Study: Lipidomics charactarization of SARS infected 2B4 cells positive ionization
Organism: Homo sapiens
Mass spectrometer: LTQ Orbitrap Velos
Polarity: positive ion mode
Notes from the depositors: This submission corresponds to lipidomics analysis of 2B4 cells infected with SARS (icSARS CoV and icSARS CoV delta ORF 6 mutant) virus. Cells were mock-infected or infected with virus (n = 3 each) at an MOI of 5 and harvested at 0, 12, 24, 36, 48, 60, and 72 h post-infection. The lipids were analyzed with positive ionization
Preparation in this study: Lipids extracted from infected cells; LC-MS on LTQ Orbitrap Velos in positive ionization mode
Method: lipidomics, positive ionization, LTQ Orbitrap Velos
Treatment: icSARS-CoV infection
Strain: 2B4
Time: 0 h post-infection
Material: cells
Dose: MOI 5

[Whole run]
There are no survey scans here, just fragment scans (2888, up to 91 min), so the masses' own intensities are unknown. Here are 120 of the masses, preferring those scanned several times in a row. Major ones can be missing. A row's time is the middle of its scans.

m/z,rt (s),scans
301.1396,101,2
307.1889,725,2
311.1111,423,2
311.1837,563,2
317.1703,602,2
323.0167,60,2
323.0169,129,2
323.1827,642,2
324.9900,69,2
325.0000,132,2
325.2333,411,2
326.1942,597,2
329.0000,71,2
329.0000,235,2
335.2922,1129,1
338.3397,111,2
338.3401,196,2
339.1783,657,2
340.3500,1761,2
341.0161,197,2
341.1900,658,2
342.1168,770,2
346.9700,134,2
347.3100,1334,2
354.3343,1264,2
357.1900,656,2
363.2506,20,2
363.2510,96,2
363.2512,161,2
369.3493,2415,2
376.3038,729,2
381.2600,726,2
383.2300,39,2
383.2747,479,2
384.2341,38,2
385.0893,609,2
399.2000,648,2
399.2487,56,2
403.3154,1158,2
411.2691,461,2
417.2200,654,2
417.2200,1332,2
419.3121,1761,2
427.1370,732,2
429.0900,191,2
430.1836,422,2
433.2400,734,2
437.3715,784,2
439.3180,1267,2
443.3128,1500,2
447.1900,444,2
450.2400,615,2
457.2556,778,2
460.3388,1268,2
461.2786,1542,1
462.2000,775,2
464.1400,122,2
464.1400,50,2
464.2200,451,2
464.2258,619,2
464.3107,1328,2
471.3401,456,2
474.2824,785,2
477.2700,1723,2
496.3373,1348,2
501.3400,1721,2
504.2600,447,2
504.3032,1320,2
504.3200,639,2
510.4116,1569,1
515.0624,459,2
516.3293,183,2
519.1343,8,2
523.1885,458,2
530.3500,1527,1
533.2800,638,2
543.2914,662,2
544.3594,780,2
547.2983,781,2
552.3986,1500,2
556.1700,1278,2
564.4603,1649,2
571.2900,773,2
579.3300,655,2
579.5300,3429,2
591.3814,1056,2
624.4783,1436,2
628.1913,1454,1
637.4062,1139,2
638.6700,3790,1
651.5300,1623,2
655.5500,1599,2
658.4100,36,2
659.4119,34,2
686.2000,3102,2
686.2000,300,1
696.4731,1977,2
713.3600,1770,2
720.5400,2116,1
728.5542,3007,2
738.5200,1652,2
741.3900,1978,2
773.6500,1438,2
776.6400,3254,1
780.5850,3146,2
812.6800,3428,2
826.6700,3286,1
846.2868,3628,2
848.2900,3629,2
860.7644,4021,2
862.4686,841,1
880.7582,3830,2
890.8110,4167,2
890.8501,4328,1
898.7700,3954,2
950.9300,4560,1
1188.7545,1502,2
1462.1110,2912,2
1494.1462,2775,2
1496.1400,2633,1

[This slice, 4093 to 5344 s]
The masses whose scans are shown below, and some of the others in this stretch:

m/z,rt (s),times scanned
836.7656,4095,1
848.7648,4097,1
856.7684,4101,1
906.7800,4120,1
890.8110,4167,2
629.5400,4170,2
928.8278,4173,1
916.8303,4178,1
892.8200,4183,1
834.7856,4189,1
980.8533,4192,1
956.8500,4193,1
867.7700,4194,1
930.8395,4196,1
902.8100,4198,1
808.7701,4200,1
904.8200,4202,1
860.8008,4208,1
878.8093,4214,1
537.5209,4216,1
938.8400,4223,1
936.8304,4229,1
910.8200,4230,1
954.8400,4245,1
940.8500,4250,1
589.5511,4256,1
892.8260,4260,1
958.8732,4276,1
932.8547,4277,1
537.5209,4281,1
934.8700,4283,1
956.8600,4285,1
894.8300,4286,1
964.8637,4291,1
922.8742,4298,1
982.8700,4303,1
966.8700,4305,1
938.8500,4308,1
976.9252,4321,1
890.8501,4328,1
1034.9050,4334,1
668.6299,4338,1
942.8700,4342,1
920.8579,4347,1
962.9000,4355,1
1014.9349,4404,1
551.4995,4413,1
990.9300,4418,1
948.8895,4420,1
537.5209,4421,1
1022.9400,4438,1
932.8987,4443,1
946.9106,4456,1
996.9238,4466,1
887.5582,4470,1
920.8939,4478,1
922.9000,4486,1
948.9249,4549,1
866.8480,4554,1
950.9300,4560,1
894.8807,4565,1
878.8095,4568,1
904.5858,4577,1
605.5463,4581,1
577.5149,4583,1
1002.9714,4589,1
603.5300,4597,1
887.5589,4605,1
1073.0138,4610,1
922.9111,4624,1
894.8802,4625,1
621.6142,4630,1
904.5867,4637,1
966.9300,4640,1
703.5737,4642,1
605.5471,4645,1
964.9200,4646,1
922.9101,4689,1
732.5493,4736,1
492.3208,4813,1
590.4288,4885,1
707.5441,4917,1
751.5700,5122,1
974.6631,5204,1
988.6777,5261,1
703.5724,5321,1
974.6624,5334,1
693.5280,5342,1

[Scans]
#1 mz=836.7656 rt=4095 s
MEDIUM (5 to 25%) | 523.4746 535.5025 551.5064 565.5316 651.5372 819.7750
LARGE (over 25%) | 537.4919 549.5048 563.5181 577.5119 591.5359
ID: Best ion formula, uncertain: C52H102NO6+. This scan alone may not settle the call.

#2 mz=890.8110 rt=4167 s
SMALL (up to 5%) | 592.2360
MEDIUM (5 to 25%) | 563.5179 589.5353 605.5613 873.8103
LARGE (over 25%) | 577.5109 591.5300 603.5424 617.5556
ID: Composition C56H108NO6+; not identified further. Likely class: Glycerolipids.
Assigned peaks: 589.5353 C35H73O6+; 591.5300 C38H71O4+; 873.8103 C56H107NO5+•

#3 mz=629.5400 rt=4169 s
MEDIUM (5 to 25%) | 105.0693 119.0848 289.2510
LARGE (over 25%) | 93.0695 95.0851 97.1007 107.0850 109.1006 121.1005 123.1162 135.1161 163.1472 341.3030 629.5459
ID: Tentative formulas, best first: C36H73N2O6+ 0.23. Small ions: 163.1472 C12H19+, 135.1161 C10H15+, 123.1162 C9H15+, 121.1005 C9H13+, 119.0848 C9H11+, 109.1006 C8H13+, 107.0850 C8H11+, 105.0693 C8H9+, 97.1007 C7H13+, 95.0851 C7H11+, 93.0695 C7H9+.

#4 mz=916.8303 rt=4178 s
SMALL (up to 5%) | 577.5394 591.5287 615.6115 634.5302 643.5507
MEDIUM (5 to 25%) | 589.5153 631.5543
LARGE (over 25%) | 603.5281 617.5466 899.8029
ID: [M+NH4]+ of TG 55:3, C58H106O6 (rule-based lipid annotation).
Assigned peaks: 589.5153 C38H69O4+; 617.5466 C40H73O4+; 899.8029 C58H107O6+ loss of NH3

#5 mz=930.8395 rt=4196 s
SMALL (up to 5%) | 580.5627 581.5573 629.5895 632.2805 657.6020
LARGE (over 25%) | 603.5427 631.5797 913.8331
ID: Best ion formula, uncertain: C59H112NO6+.

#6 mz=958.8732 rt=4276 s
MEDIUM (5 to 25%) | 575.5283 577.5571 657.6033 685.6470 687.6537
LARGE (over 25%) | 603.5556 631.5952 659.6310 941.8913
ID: Composition C61H116NO6+; not identified further. Likely class: Glycerolipids. This scan alone may not settle the call.
Assigned peaks: 603.5556 C39H73NO3+•; 659.6310 C44H83O3+; 685.6470 C46H85O3+

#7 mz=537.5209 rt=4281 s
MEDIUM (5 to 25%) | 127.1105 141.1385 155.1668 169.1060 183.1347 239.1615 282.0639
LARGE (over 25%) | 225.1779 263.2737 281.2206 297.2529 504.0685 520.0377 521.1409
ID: Small ions: 141.1385 C8H17N2+.

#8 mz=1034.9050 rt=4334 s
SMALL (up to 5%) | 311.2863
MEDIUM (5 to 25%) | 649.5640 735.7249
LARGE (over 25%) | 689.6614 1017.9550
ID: Best ion formula, uncertain: C67H120NO6+.

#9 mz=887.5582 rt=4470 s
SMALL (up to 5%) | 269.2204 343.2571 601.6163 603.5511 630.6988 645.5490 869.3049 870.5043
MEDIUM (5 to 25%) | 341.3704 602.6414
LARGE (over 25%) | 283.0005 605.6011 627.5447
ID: Best ion formula, uncertain: C52H80NaO10+.
Assigned peaks: 605.6011 C44H77+

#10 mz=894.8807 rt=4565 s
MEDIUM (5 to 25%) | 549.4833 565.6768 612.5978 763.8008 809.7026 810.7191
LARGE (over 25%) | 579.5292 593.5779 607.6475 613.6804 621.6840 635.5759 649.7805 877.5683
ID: Best ion formula, uncertain: C57H116NO5+. This scan alone may not settle the call.

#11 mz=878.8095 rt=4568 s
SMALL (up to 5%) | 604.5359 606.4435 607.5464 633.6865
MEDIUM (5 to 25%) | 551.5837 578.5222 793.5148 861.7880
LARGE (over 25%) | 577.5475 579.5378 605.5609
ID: Best ion formula, uncertain: C55H108NO6+.

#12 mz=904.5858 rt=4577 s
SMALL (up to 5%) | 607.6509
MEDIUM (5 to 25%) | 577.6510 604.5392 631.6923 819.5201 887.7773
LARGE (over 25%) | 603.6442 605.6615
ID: Best ion formula, uncertain: C47H87NO13P+.

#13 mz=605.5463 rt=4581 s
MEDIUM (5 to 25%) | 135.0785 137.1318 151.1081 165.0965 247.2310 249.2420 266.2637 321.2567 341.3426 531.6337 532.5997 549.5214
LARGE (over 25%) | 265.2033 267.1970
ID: Composition C39H73O4+; not identified further. This scan alone may not settle the call.

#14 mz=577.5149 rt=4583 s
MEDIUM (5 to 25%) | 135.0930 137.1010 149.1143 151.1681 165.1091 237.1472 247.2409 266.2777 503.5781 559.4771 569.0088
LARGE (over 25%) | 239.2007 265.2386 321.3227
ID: Composition C37H69O4+; not identified further. This scan alone may not settle the call.

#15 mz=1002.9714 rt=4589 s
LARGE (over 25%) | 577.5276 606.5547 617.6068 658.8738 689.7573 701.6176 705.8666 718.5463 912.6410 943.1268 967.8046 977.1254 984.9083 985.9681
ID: Best ion formula, uncertain: C65H128NO5+. This scan alone may not settle the call.

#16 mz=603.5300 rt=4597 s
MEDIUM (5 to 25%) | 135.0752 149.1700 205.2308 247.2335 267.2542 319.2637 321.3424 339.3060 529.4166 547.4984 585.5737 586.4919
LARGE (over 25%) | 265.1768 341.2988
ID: Composition C39H71O4+; not identified further. This scan alone may not settle the call.

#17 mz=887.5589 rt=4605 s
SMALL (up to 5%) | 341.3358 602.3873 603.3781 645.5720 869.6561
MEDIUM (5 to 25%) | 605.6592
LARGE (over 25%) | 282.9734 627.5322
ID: Likely the lipid PI 38:4 (C47H83O13P, [M+H]+).
Assigned peaks: 627.5322 C41H71O4+

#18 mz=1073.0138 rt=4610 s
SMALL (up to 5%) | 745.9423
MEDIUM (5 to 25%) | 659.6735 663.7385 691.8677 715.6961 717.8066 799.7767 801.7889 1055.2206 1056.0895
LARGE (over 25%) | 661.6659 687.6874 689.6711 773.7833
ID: Best ion formula, uncertain: C69H134NO6+.

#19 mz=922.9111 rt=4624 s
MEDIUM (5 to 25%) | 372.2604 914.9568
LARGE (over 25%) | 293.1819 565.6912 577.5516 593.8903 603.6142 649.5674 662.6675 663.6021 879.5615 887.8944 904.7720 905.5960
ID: Best ion formula, uncertain: C59H120NO5+. This scan alone may not settle the call. Some main peaks are unassigned, so the spectrum may be mixed.

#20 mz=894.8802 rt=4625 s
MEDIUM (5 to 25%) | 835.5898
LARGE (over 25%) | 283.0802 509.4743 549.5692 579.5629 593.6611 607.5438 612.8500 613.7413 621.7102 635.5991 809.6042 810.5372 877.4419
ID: Best ion formula, uncertain: C57H116NO5+. This scan alone may not settle the call.

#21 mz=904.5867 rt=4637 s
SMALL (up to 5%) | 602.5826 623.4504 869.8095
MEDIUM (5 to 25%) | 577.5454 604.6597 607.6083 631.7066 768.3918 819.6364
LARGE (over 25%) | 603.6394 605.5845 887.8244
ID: Tentatively the lipid PI 38:4 (C47H83O13P, [M+NH4]+).
Assigned peaks: 603.6394 C42H83O+; 605.5845 C40H77O3+

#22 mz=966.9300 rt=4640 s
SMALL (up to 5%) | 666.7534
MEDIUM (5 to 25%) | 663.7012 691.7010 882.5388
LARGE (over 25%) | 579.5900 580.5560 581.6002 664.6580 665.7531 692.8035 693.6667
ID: Best ion formula, uncertain: C61H122NO6+. The selected precursor is its M+2 isotope peak.

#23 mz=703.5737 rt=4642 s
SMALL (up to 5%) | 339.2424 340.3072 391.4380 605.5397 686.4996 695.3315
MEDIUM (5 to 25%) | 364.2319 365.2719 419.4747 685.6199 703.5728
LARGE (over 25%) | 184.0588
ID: Best ion formula, uncertain: C39H80N2O6P+. This scan alone may not settle the call.

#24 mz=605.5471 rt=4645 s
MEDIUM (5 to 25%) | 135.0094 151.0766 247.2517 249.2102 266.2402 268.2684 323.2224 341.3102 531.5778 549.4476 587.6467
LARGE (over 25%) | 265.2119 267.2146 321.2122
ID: Composition C39H73O4+; not identified further. This scan alone may not settle the call.

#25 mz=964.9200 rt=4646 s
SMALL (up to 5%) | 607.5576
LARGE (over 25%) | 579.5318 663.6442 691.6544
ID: Best ion formula, uncertain: C61H122NO6+.
Assigned peaks: 579.5318 C37H71O4+; 691.6544 C45H87O4+

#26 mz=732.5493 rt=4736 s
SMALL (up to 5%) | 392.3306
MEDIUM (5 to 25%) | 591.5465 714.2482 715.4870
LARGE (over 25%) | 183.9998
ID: Tentatively CCCCCCCCC=CCCCCCCCC(=O)NCCOP(=O)(O)OCC(COCCCCCCCCCCCCC(C)C)OC(C)=O or a related isomer (C40H78NO8P, [M+H]+).
Assigned peaks: 183.9998 C3H7NO6P+

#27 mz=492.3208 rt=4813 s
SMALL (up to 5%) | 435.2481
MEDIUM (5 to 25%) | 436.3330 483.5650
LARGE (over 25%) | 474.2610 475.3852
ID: Best ion formula, uncertain: C28H47NO4P+. Another ion of the same compound would help confirm this. Some main peaks are unassigned, so the spectrum may be mixed.

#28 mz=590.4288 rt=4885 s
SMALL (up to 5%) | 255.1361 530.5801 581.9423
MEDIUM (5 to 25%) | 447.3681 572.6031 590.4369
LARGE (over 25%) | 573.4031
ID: Tentative formulas, best first: C37H56N3O3+ 0.39. Neutral losses: NH3 to 573.4031.

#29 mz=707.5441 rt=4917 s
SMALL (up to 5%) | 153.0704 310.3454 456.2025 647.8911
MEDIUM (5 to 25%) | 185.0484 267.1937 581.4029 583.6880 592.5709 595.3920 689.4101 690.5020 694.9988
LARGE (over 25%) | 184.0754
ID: Tentatively the lipid SM 36:4;O2 (C41H77N2O6P, [M+H-H2O]+).
Assigned peaks: 184.0754 C12H10NO+; 581.4029 C32H58N2O5P+

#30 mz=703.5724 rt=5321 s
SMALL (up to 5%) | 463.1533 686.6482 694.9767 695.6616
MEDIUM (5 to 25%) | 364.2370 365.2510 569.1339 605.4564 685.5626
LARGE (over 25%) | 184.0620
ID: Tentative formulas, best first: C46H75N2O3+ 0.75. If right, neutral C46H74N2O3, [M+H]+. Neutral losses: H2O to 685.5626.

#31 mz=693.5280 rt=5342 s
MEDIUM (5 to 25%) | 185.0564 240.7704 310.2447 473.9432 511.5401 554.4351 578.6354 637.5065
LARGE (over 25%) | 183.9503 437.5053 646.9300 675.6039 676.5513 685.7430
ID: Reads as inorganic or metal-containing ion.

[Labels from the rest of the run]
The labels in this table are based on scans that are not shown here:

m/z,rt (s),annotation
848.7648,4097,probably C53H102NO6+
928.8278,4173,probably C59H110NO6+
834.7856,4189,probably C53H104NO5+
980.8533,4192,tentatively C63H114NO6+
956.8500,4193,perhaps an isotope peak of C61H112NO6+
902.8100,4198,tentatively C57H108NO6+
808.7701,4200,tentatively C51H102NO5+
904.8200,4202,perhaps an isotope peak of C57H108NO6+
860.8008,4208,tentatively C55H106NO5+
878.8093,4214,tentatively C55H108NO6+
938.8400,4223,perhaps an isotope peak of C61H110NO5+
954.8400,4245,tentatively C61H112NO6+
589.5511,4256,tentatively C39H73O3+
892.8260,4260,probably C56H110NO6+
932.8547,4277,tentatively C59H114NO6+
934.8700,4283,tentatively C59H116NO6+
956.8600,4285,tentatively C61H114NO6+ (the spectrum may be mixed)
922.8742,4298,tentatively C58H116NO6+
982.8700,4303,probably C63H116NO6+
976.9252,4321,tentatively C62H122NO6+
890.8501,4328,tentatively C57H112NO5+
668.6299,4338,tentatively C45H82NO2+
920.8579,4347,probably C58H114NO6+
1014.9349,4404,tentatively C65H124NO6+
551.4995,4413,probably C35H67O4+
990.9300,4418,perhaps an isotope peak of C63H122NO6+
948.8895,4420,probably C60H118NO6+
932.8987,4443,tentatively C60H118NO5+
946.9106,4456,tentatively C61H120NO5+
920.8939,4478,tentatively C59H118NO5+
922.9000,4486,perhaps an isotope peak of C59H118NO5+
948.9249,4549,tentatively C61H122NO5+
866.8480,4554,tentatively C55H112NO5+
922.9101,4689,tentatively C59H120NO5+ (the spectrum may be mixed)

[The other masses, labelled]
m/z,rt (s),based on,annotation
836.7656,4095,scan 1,tentatively C52H102NO6+
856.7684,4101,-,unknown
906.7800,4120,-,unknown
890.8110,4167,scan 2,C56H108NO6+
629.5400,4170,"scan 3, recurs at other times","unknown (perhaps background, or a peak's tail)"
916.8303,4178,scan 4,"TG 55:3, C58H106O6 [M+NH4]+"
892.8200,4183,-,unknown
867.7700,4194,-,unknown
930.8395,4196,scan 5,tentatively C59H112NO6+
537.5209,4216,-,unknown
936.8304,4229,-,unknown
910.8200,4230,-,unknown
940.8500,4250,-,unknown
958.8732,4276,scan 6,probably C61H116NO6+
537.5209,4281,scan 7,unknown
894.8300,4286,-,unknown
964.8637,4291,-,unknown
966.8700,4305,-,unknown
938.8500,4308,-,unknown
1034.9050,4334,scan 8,tentatively C67H120NO6+
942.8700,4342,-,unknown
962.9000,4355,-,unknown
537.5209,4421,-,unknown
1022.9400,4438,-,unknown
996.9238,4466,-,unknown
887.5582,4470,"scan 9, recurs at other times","tentatively C52H80NaO10+ (perhaps background, or a peak's tail)"
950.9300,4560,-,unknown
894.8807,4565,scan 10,tentatively C57H116NO5+
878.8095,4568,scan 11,tentatively C55H108NO6+
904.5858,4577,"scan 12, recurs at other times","tentatively C47H87NO13P+ (perhaps background, or a peak's tail)"
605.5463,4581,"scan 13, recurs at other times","probably C39H73O4+ (perhaps background, or a peak's tail)"
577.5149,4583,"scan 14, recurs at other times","probably C37H69O4+ (perhaps background, or a peak's tail)"
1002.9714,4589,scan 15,tentatively C65H128NO5+
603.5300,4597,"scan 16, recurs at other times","probably C39H71O4+ (perhaps background, or a peak's tail)"
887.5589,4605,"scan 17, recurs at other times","likely PI 38:4, C47H83O13P [M+H]+ (perhaps background, or a peak's tail)"
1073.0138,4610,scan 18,tentatively C69H134NO6+
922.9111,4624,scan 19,tentatively C59H120NO5+ (the spectrum may be mixed)
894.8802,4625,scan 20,tentatively C57H116NO5+
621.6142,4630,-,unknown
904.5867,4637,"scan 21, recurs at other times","tentatively PI 38:4, C47H83O13P [M+NH4]+ (perhaps background, or a peak's tail)"
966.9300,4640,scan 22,perhaps an isotope peak of C61H122NO6+
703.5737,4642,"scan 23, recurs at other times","tentatively C39H80N2O6P+ (perhaps background, or a peak's tail)"
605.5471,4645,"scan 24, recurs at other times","probably C39H73O4+ (perhaps background, or a peak's tail)"
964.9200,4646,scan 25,tentatively C61H122NO6+
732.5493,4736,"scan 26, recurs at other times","tentatively CCCCCCCCC=CCCCCCCCC(=O)NCCOP(=O)(O)OCC(COCCCCCCCCCCCCC(C)C)OC(C)=O or an isomer, C40H78NO8P [M+H]+ (perhaps background, or a peak's tail)"
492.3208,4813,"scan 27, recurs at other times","tentatively C28H47NO4P+ (the spectrum may be mixed) (perhaps background, or a peak's tail)"
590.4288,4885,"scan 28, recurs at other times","unknown (perhaps background, or a peak's tail)"
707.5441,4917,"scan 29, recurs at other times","tentatively SM 36:4;O2, C41H77N2O6P [M+H-H2O]+ (perhaps background, or a peak's tail)"
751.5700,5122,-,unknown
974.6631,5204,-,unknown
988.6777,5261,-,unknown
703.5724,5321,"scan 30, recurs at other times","unknown (perhaps background, or a peak's tail)"
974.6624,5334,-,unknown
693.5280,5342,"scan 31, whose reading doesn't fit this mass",unknown